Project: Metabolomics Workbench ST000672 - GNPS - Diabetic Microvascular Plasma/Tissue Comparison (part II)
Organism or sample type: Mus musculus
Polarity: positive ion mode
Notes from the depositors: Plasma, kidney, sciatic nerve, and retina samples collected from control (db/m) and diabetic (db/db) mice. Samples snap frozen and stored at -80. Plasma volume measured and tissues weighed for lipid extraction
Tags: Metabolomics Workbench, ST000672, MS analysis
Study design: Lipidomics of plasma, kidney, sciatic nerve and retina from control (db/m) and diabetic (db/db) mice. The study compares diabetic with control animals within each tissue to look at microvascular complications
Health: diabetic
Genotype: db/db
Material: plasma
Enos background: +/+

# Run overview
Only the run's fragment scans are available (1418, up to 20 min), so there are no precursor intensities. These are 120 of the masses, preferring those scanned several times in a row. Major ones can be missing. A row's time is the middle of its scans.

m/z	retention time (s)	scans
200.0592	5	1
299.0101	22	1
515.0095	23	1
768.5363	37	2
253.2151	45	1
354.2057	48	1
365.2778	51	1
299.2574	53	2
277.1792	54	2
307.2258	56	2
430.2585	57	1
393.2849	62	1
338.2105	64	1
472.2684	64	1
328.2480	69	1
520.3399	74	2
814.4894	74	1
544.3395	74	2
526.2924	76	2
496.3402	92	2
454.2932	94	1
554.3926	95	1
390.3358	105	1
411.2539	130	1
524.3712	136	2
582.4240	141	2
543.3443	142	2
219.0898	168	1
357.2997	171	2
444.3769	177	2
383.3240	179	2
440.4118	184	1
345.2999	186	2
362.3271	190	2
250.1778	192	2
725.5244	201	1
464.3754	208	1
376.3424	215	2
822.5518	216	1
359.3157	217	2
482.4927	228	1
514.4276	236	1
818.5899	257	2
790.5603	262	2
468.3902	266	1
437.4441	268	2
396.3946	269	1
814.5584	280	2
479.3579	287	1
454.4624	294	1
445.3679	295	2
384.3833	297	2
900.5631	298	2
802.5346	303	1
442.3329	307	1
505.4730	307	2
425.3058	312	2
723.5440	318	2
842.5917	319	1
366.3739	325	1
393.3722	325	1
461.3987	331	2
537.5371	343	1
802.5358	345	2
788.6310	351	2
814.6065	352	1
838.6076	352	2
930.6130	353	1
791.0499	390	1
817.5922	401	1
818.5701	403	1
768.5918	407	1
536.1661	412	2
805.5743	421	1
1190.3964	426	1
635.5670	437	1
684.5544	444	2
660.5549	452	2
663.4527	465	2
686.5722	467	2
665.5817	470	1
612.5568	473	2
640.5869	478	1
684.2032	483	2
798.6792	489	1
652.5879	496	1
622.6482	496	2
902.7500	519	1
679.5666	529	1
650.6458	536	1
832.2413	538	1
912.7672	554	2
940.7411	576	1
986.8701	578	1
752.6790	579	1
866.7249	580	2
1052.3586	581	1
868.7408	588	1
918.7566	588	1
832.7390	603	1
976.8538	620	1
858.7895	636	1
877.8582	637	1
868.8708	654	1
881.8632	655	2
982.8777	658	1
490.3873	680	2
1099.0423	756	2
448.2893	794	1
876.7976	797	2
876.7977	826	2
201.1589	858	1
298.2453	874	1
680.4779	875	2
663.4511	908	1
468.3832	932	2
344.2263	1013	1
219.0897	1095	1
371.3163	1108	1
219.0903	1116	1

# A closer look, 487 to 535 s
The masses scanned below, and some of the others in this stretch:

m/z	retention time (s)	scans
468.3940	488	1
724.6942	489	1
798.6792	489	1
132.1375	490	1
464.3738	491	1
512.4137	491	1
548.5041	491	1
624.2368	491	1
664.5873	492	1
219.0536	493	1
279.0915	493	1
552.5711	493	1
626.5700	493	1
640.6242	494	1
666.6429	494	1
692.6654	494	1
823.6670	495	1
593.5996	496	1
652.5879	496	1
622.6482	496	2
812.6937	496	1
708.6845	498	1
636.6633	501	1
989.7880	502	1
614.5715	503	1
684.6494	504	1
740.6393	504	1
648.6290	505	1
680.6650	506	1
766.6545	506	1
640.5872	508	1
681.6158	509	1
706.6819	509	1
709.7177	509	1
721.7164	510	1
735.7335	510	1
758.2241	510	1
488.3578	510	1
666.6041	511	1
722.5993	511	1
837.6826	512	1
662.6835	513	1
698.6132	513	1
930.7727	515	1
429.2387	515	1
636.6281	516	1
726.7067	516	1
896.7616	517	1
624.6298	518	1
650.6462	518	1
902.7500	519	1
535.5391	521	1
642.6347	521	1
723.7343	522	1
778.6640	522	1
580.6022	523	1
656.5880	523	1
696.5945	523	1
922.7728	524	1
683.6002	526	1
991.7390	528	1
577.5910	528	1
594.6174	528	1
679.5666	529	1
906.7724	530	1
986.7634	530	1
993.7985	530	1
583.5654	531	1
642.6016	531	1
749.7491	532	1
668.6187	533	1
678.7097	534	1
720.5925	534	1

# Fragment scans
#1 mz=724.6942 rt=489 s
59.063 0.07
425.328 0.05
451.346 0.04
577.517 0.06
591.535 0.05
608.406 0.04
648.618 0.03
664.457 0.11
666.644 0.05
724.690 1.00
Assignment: No confident match or formula.

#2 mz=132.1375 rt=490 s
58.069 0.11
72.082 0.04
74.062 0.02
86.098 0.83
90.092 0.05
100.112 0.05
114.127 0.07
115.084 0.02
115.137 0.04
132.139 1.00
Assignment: C7H18NO+; most likely C7H17NO as [M+H]+. No structure assigned.
Fragment ions:
  m/z 86.098 C5H12N+ loss of C2H6O
  m/z 90.092 C4H12NO+ loss of C3H6
  m/z 100.112 C6H14N+ loss of CH4O
  m/z 114.127 C7H16N+ loss of H2O
  m/z 132.139 C7H18NO+ precursor

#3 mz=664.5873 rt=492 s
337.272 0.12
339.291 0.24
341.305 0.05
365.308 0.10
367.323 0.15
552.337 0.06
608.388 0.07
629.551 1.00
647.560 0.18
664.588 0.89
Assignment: C41H78NO5+; most likely C41H74O5 as [M+NH4]+. No structure assigned. Likely class: Glycerolipids.
Fragment ions:
  m/z 339.291 C21H39O3+
  m/z 341.305 C21H41O3+
  m/z 367.323 C23H43O3+
  m/z 629.551 C41H73O4+ loss of H2O + NH3
  m/z 647.560 C41H75O5+ loss of NH3
  m/z 664.588 C41H78NO5+ precursor

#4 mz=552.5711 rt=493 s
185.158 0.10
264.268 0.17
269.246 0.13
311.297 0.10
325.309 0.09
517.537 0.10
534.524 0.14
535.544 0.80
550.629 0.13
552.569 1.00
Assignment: Ion formula C36H74NO2+; adduct and structure open.
Fragment ions:
  m/z 264.268 C18H34N+
  m/z 311.297 C20H39O2+
  m/z 325.309 C21H41O2+
  m/z 517.537 C36H69O+ loss of H2O + NH3
  m/z 535.544 C36H71O2+ loss of NH3
  m/z 552.569 C36H74NO2+ precursor

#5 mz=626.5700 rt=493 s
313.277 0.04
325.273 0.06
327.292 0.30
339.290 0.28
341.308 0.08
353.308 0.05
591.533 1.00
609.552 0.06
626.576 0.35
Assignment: Level 3: DG 17:0_18:1 | C38H72O5 | [M+NH4]+.
Fragment ions:
  m/z 325.273 C20H37O3+
  m/z 327.292 C20H39O3+
  m/z 339.290 C21H39O3+
  m/z 341.308 C21H41O3+
  m/z 353.308 C22H41O3+
  m/z 591.533 C38H71O4+ loss of H2O + NH3
  m/z 626.576 C38H76NO5+ precursor

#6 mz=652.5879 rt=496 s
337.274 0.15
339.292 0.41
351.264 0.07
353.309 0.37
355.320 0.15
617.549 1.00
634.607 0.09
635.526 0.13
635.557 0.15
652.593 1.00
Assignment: Ion formula C40H78NO5+; adduct and structure open.
Fragment ions:
  m/z 337.274 C21H37O3+
  m/z 339.292 C21H39O3+
  m/z 353.309 C25H39N+•
  m/z 355.320 C22H43O3+
  m/z 617.549 C40H73O4+ loss of H2O + NH3
  m/z 652.593 C40H78NO5+ precursor

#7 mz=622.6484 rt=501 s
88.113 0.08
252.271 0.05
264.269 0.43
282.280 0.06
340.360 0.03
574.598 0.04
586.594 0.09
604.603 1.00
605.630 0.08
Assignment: Reads as inorganic or metal-containing ion. A better scan would help confirm this.

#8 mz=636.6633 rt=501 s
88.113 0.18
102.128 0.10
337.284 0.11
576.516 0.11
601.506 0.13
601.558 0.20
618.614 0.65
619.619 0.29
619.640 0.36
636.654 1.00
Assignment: Reads as inorganic or metal-containing ion.

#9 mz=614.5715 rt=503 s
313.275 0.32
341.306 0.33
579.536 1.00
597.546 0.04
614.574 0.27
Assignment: Best ion formula, uncertain: C37H76NO5+.
Fragment ions:
  m/z 313.275 C19H37O3+
  m/z 341.306 C21H41O3+
  m/z 579.536 C37H71O4+ loss of H2O + NH3
  m/z 597.546 C37H73O5+ loss of NH3
  m/z 614.574 C37H76NO5+ precursor

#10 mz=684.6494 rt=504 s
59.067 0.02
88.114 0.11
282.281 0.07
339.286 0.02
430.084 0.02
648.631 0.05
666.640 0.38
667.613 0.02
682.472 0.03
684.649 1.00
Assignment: A weak lead: Cer 42:0;O4, C42H85NO5, [M+H]+.
Fragment ions:
  m/z 282.281 C18H36NO+
  m/z 648.631 C42H82NO3+ loss of 2 H2O
  m/z 666.640 C42H84NO4+ loss of H2O
  m/z 684.649 C42H86NO5+ precursor

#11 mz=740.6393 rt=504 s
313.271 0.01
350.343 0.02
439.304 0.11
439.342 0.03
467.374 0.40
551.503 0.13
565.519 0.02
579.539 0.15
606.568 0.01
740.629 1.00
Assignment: C44H86NO7+; most likely C44H82O7 as [M+NH4]+. No structure assigned. A better scan would help confirm this.
Chance of each structure for C44H82O7 [M+NH4]+:
  0.11 CCCCCCCCCCCCCCCC(=O)OCC(COC(=O)CCCCCCCCCCCCCCC)OC(=O)CC(C)C(C)C(C)C=O
  0.89 something else
Fragment ions:
  m/z 350.343 C23H44NO+
  m/z 439.342 C26H47O5+
  m/z 467.374 C28H51O5+
  m/z 551.503 C35H67O4+ loss of C9H19NO3
  m/z 565.519 C36H69O4+ loss of C8H17NO3
  m/z 579.539 C37H71O4+ loss of C7H15NO3

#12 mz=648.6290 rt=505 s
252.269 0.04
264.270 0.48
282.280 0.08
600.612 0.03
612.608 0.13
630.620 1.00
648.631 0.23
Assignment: Elutes with scan 10, and together they fit one molecule, C42H85NO5, as [M+H]+ there and [M+H-2H2O]+ here. Going by this scan only: ceramide; Cer 18:1;O2/24:1; C42H81NO3; [M+H]+. Double-bond positions are not determined.
Fragment ions:
  m/z 252.269 C17H34N+
  m/z 264.270 C18H34N+
  m/z 282.280 C18H36NO+
  m/z 612.608 C42H78NO+ loss of 2 H2O
  m/z 630.620 C42H80NO2+ loss of H2O
  m/z 648.631 C42H82NO3+ precursor

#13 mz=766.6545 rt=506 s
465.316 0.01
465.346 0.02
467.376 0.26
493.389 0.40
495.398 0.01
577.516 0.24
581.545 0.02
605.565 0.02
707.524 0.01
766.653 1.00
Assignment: Best ion formula, uncertain: C46H88NO7+.
Fragment ions:
  m/z 467.376 C28H51O5+
  m/z 493.389 C30H53O5+
  m/z 605.565 C43H73O+
  m/z 766.653 C46H88NO7+ precursor

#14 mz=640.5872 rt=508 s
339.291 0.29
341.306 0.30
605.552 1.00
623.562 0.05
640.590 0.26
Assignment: DG 18:0_18:1, C39H74O5, [M+NH4]+; diacylglycerol by its class-specific fragments.
Fragment ions:
  m/z 339.291 C21H39O3+
  m/z 341.306 C21H41O3+
  m/z 605.552 C39H73O4+ loss of H2O + NH3
  m/z 623.562 C39H75O5+ loss of NH3
  m/z 640.590 C39H78NO5+ precursor

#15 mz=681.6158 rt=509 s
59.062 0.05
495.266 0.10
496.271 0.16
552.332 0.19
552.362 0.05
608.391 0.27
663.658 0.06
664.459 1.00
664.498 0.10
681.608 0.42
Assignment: Ion formula C41H81N2O5+; adduct and structure open. Another ion of the same compound would help confirm this. Much of the strong signal is not assigned to this ion.

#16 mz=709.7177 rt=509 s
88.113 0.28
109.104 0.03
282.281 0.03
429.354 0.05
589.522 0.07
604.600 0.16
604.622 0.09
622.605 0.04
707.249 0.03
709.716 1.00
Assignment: By mass alone: 88.113 C5H14N+.

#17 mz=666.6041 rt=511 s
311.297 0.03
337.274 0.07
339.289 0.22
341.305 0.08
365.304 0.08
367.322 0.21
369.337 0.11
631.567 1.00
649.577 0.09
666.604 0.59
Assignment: Level 3: DG 38:2 | C41H76O5 | [M+NH4]+. Only the total of carbons and double bonds is known.
Fragment ions:
  m/z 337.274 C21H37O3+
  m/z 339.289 C21H39O3+
  m/z 341.305 C21H41O3+
  m/z 365.304 C23H41O3+
  m/z 367.322 C23H43O3+
  m/z 369.337 C23H45O3+
  m/z 631.567 C41H75O4+ loss of H2O + NH3
  m/z 649.577 C41H77O5+ loss of NH3
  m/z 666.604 C41H80NO5+ precursor

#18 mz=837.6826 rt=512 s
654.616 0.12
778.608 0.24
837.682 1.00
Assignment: [M+Na]+ of SM 42:1;O2, C47H95N2O6P.
Fragment ions:
  m/z 778.608 C44H86NNaO6P+ loss of C3H9N
  m/z 837.682 C47H95N2NaO6P+ precursor

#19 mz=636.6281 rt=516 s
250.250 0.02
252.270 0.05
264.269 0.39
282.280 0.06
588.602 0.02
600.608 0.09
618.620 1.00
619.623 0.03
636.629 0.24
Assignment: Lipid: Cer 18:1;O2/23:0 (C41H81NO3, [M+H]+).
Fragment ions:
  m/z 252.270 C17H34N+
  m/z 264.269 C18H34N+
  m/z 282.280 C18H36NO+
  m/z 600.608 C41H78NO+ loss of 2 H2O
  m/z 618.620 C41H80NO2+ loss of H2O
  m/z 636.629 C41H82NO3+ precursor

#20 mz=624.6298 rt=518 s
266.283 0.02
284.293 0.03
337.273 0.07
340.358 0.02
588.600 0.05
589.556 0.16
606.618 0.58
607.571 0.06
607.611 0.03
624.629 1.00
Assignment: Formula candidates: C40H82NO3+ 0.94. If right, neutral C40H81NO3, [M+H]+. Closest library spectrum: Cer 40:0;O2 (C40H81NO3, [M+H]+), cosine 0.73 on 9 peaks; too weak to name it.

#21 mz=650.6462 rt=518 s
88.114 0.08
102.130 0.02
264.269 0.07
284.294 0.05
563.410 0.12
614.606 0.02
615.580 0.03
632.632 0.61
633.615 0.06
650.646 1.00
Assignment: A weak lead: Cer 42:1;O2, C42H83NO3, [M+H]+. A better scan would help confirm this.
Fragment ions:
  m/z 264.269 C18H34N+
  m/z 632.632 C42H82NO2+ loss of H2O
  m/z 650.646 C42H84NO3+ precursor

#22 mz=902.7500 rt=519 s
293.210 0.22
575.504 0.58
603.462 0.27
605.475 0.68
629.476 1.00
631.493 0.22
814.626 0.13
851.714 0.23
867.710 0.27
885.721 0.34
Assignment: Best ion formula, uncertain: C55H100NO8+.
Fragment ions:
  m/z 293.210 C18H29O3+
  m/z 575.504 C37H67O4+
  m/z 603.462 C37H63O6+
  m/z 629.476 C39H65O6+
  m/z 631.493 C39H67O6+
  m/z 867.710 C55H95O7+ loss of H2O + NH3
  m/z 885.721 C55H97O8+ loss of NH3

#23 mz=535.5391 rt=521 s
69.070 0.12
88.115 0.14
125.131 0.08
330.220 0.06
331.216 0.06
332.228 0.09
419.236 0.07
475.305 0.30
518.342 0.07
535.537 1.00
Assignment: By mass alone: 69.070 C5H9+.

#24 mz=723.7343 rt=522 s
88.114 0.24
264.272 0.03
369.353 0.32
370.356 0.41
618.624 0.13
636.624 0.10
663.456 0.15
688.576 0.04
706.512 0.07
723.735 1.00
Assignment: No annotation.

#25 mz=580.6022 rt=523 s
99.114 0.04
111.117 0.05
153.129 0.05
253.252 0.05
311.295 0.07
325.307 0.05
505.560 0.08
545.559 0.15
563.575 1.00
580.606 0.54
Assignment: Ion formula C38H78NO2+; adduct and structure open.
Chance of each structure for C38H74O2 [M+NH4]+:
  0.21 nonacosyl non-4-enoate, CCCCC=CCCC(=O)OCCCCCCCCCCCCCCCCCCCCCCCCCCCCC
  0.08 16-methylheptadecyl (Z)-icos-13-enoate, CCCCCCC=CCCCCCCCCCCCC(=O)OCCCCCCCCCCCCCCCC(C)C
  0.04 C=C(C)C(=O)OCC(CCCCCCCCCCCC(C)CCCC)CCCCCCCCCC(C)CCCC
  0.04 Oleyl arachidate, CCCCCCCCC=CCCCCCCCCOC(=O)CCCCCCCCCCCCCCCCCCC
  0.04 C=C(C)C(=O)OCC(CCCCCCCCCC(C)CCCCCC)CCCCCCCC(C)CCCCCC
  0.59 something else
Fragment ions:
  m/z 111.117 C8H15+
  m/z 253.252 C17H33O+
  m/z 311.295 C20H39O2+
  m/z 563.575 C38H75O2+ loss of NH3
  m/z 580.606 C38H78NO2+ precursor

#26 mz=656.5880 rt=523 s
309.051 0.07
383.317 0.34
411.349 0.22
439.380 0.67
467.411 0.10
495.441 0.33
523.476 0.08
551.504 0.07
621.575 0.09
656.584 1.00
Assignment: Best ion formula, uncertain: C39H78NO6+.
Fragment ions:
  m/z 383.317 C23H43O4+
  m/z 411.349 C25H47O4+
  m/z 439.380 C27H51O4+
  m/z 467.411 C29H55O4+ loss of C10H23NO2
  m/z 495.441 C31H59O4+ loss of C8H19NO2
  m/z 551.504 C35H67O4+ loss of C4H11NO2
  m/z 656.584 C39H78NO6+ precursor

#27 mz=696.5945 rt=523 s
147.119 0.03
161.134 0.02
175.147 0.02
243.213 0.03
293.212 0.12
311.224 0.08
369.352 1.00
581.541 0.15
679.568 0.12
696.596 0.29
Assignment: C45H78NO4+; most likely C45H74O4 as [M+NH4]+. No structure assigned. Likely class: Steroids and steroid derivatives.
Fragment ions:
  m/z 293.212 C18H29O3+
  m/z 311.224 C18H31O4+
  m/z 369.352 C27H45+
  m/z 679.568 C45H75O4+ loss of NH3
  m/z 696.596 C45H78NO4+ precursor

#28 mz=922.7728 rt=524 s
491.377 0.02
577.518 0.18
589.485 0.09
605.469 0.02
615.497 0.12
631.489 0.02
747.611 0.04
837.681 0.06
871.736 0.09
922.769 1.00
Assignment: Best ion formula, uncertain: C55H104NO9+.
Fragment ions:
  m/z 577.518 C37H69O4+
  m/z 589.485 C37H65O5+
  m/z 605.469 C36H63NO6+•
  m/z 837.681 C50H93O9+ loss of C5H11N
  m/z 922.769 C55H104NO9+ precursor

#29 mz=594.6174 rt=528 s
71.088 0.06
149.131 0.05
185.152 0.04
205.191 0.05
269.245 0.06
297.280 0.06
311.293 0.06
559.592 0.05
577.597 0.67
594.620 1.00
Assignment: Formula candidates: C39H80NO2+ 0.18.

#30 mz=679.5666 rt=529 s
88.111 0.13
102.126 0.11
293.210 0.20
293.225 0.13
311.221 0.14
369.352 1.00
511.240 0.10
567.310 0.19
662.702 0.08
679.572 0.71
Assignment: Best ion formula, uncertain: C45H75O4+. Another ion of the same compound would help confirm this.
Fragment ions:
  m/z 311.221 C18H31O4+
  m/z 369.352 C27H45+
  m/z 679.572 C45H75O4+ precursor

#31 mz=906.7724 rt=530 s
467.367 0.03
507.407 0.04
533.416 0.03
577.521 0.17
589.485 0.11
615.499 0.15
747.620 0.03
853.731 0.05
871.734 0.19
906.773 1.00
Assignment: C55H100O8, [M+NH4]+: TG 52:3;O2 or an isomer (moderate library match).
Fragment ions:
  m/z 589.485 C37H65O5+
  m/z 853.731 C55H97O6+ loss of 2 H2O + NH3
  m/z 906.773 C55H104NO8+ precursor

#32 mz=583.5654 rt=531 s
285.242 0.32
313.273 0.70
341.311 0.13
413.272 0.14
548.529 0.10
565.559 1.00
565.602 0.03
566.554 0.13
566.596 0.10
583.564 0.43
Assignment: Ion formula C37H75O4+; adduct and structure open. Likely class: Glycerolipids.
Fragment ions:
  m/z 285.242 C17H33O3+
  m/z 313.273 C19H37O3+
  m/z 565.559 C37H73O3+ loss of H2O
  m/z 583.564 C37H75O4+ precursor

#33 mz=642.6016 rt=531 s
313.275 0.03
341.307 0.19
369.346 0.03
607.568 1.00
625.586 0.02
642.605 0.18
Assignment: Best ion formula, uncertain: C39H80NO5+.
Fragment ions:
  m/z 341.307 C21H41O3+
  m/z 607.568 C39H75O4+ loss of H2O + NH3
  m/z 642.605 C39H80NO5+ precursor

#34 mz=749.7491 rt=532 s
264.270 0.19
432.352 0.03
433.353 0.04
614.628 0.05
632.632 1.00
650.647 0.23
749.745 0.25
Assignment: [M+NH4]+ of Cer 48:2;O2, C48H93NO3.
Fragment ions:
  m/z 264.270 C18H34N+
  m/z 632.632 C42H82NO2+ loss of C6H15NO
  m/z 650.647 C42H84NO3+ loss of C6H13N
  m/z 749.745 C48H97N2O3+ precursor

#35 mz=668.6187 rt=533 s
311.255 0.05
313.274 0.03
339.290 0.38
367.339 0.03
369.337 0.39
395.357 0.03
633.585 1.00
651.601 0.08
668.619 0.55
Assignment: Lipid: DG 18:1_20:0 (C41H78O5, [M+NH4]+).
Fragment ions:
  m/z 339.290 C21H39O3+
  m/z 369.337 C23H45O3+
  m/z 633.585 C41H77O4+ loss of H2O + NH3
  m/z 668.619 C41H82NO5+ precursor

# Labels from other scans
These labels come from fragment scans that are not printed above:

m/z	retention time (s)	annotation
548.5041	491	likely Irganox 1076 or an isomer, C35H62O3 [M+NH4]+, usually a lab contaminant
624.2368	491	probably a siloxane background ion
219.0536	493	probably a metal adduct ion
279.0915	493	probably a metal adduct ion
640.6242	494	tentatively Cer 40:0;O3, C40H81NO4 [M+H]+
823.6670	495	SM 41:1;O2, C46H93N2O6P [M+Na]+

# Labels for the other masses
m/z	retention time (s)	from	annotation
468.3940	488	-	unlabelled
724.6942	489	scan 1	unlabelled
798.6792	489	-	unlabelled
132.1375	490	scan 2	probably C7H17NO [M+H]+
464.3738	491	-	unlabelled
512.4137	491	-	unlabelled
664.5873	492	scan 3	probably C41H74O5 [M+NH4]+
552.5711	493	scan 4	C36H74NO2+
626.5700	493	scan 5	DG 17:0_18:1, C38H72O5 [M+NH4]+
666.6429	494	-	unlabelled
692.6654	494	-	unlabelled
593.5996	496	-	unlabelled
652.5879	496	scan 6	C40H78NO5+
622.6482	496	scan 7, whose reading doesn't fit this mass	unlabelled
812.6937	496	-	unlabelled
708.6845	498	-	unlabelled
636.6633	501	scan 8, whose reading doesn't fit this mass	unlabelled
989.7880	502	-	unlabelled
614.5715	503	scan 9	tentatively C37H76NO5+
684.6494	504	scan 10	tentatively Cer 42:0;O4, C42H85NO5 [M+H]+
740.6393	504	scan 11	probably C44H82O7 [M+NH4]+
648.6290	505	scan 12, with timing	Cer 18:1;O2/24:1, C42H81NO3 [M+H]+, though it may just be [M+H-2H2O]+ of the molecule that gives 684.6494 (tentatively Cer 42:0;O4)
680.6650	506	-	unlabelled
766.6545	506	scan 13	tentatively C46H88NO7+
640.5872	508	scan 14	DG 18:0_18:1, C39H74O5 [M+NH4]+
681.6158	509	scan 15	probably C41H81N2O5+ (the spectrum may be mixed)
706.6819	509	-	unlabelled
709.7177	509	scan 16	unlabelled
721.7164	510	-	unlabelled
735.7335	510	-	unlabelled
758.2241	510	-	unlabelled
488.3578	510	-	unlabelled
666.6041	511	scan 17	DG 38:2, C41H76O5 [M+NH4]+
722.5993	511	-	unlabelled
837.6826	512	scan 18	SM 42:1;O2, C47H95N2O6P [M+Na]+
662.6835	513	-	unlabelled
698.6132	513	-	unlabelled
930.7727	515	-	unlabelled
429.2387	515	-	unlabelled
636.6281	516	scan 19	Cer 18:1;O2/23:0, C41H81NO3 [M+H]+
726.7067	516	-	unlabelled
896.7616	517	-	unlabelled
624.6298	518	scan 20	unlabelled
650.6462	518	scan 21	tentatively Cer 42:1;O2, C42H83NO3 [M+H]+
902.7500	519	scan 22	tentatively C55H100NO8+
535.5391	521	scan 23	unlabelled
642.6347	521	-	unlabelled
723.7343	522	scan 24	unlabelled
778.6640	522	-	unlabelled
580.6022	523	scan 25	C38H78NO2+
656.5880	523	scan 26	tentatively C39H78NO6+
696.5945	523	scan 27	probably C45H74O4 [M+NH4]+
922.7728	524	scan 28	tentatively C55H104NO9+
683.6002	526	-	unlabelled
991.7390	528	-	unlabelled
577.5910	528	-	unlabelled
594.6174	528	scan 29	unlabelled
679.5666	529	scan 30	tentatively C45H75O4+
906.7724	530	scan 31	tentatively TG 52:3;O2 or an isomer, C55H100O8 [M+NH4]+
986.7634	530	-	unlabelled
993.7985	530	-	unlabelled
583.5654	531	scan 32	C37H75O4+
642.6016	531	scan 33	tentatively C39H80NO5+
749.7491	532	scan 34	Cer 48:2;O2, C48H93NO3 [M+NH4]+
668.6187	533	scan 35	DG 18:1_20:0, C41H78O5 [M+NH4]+
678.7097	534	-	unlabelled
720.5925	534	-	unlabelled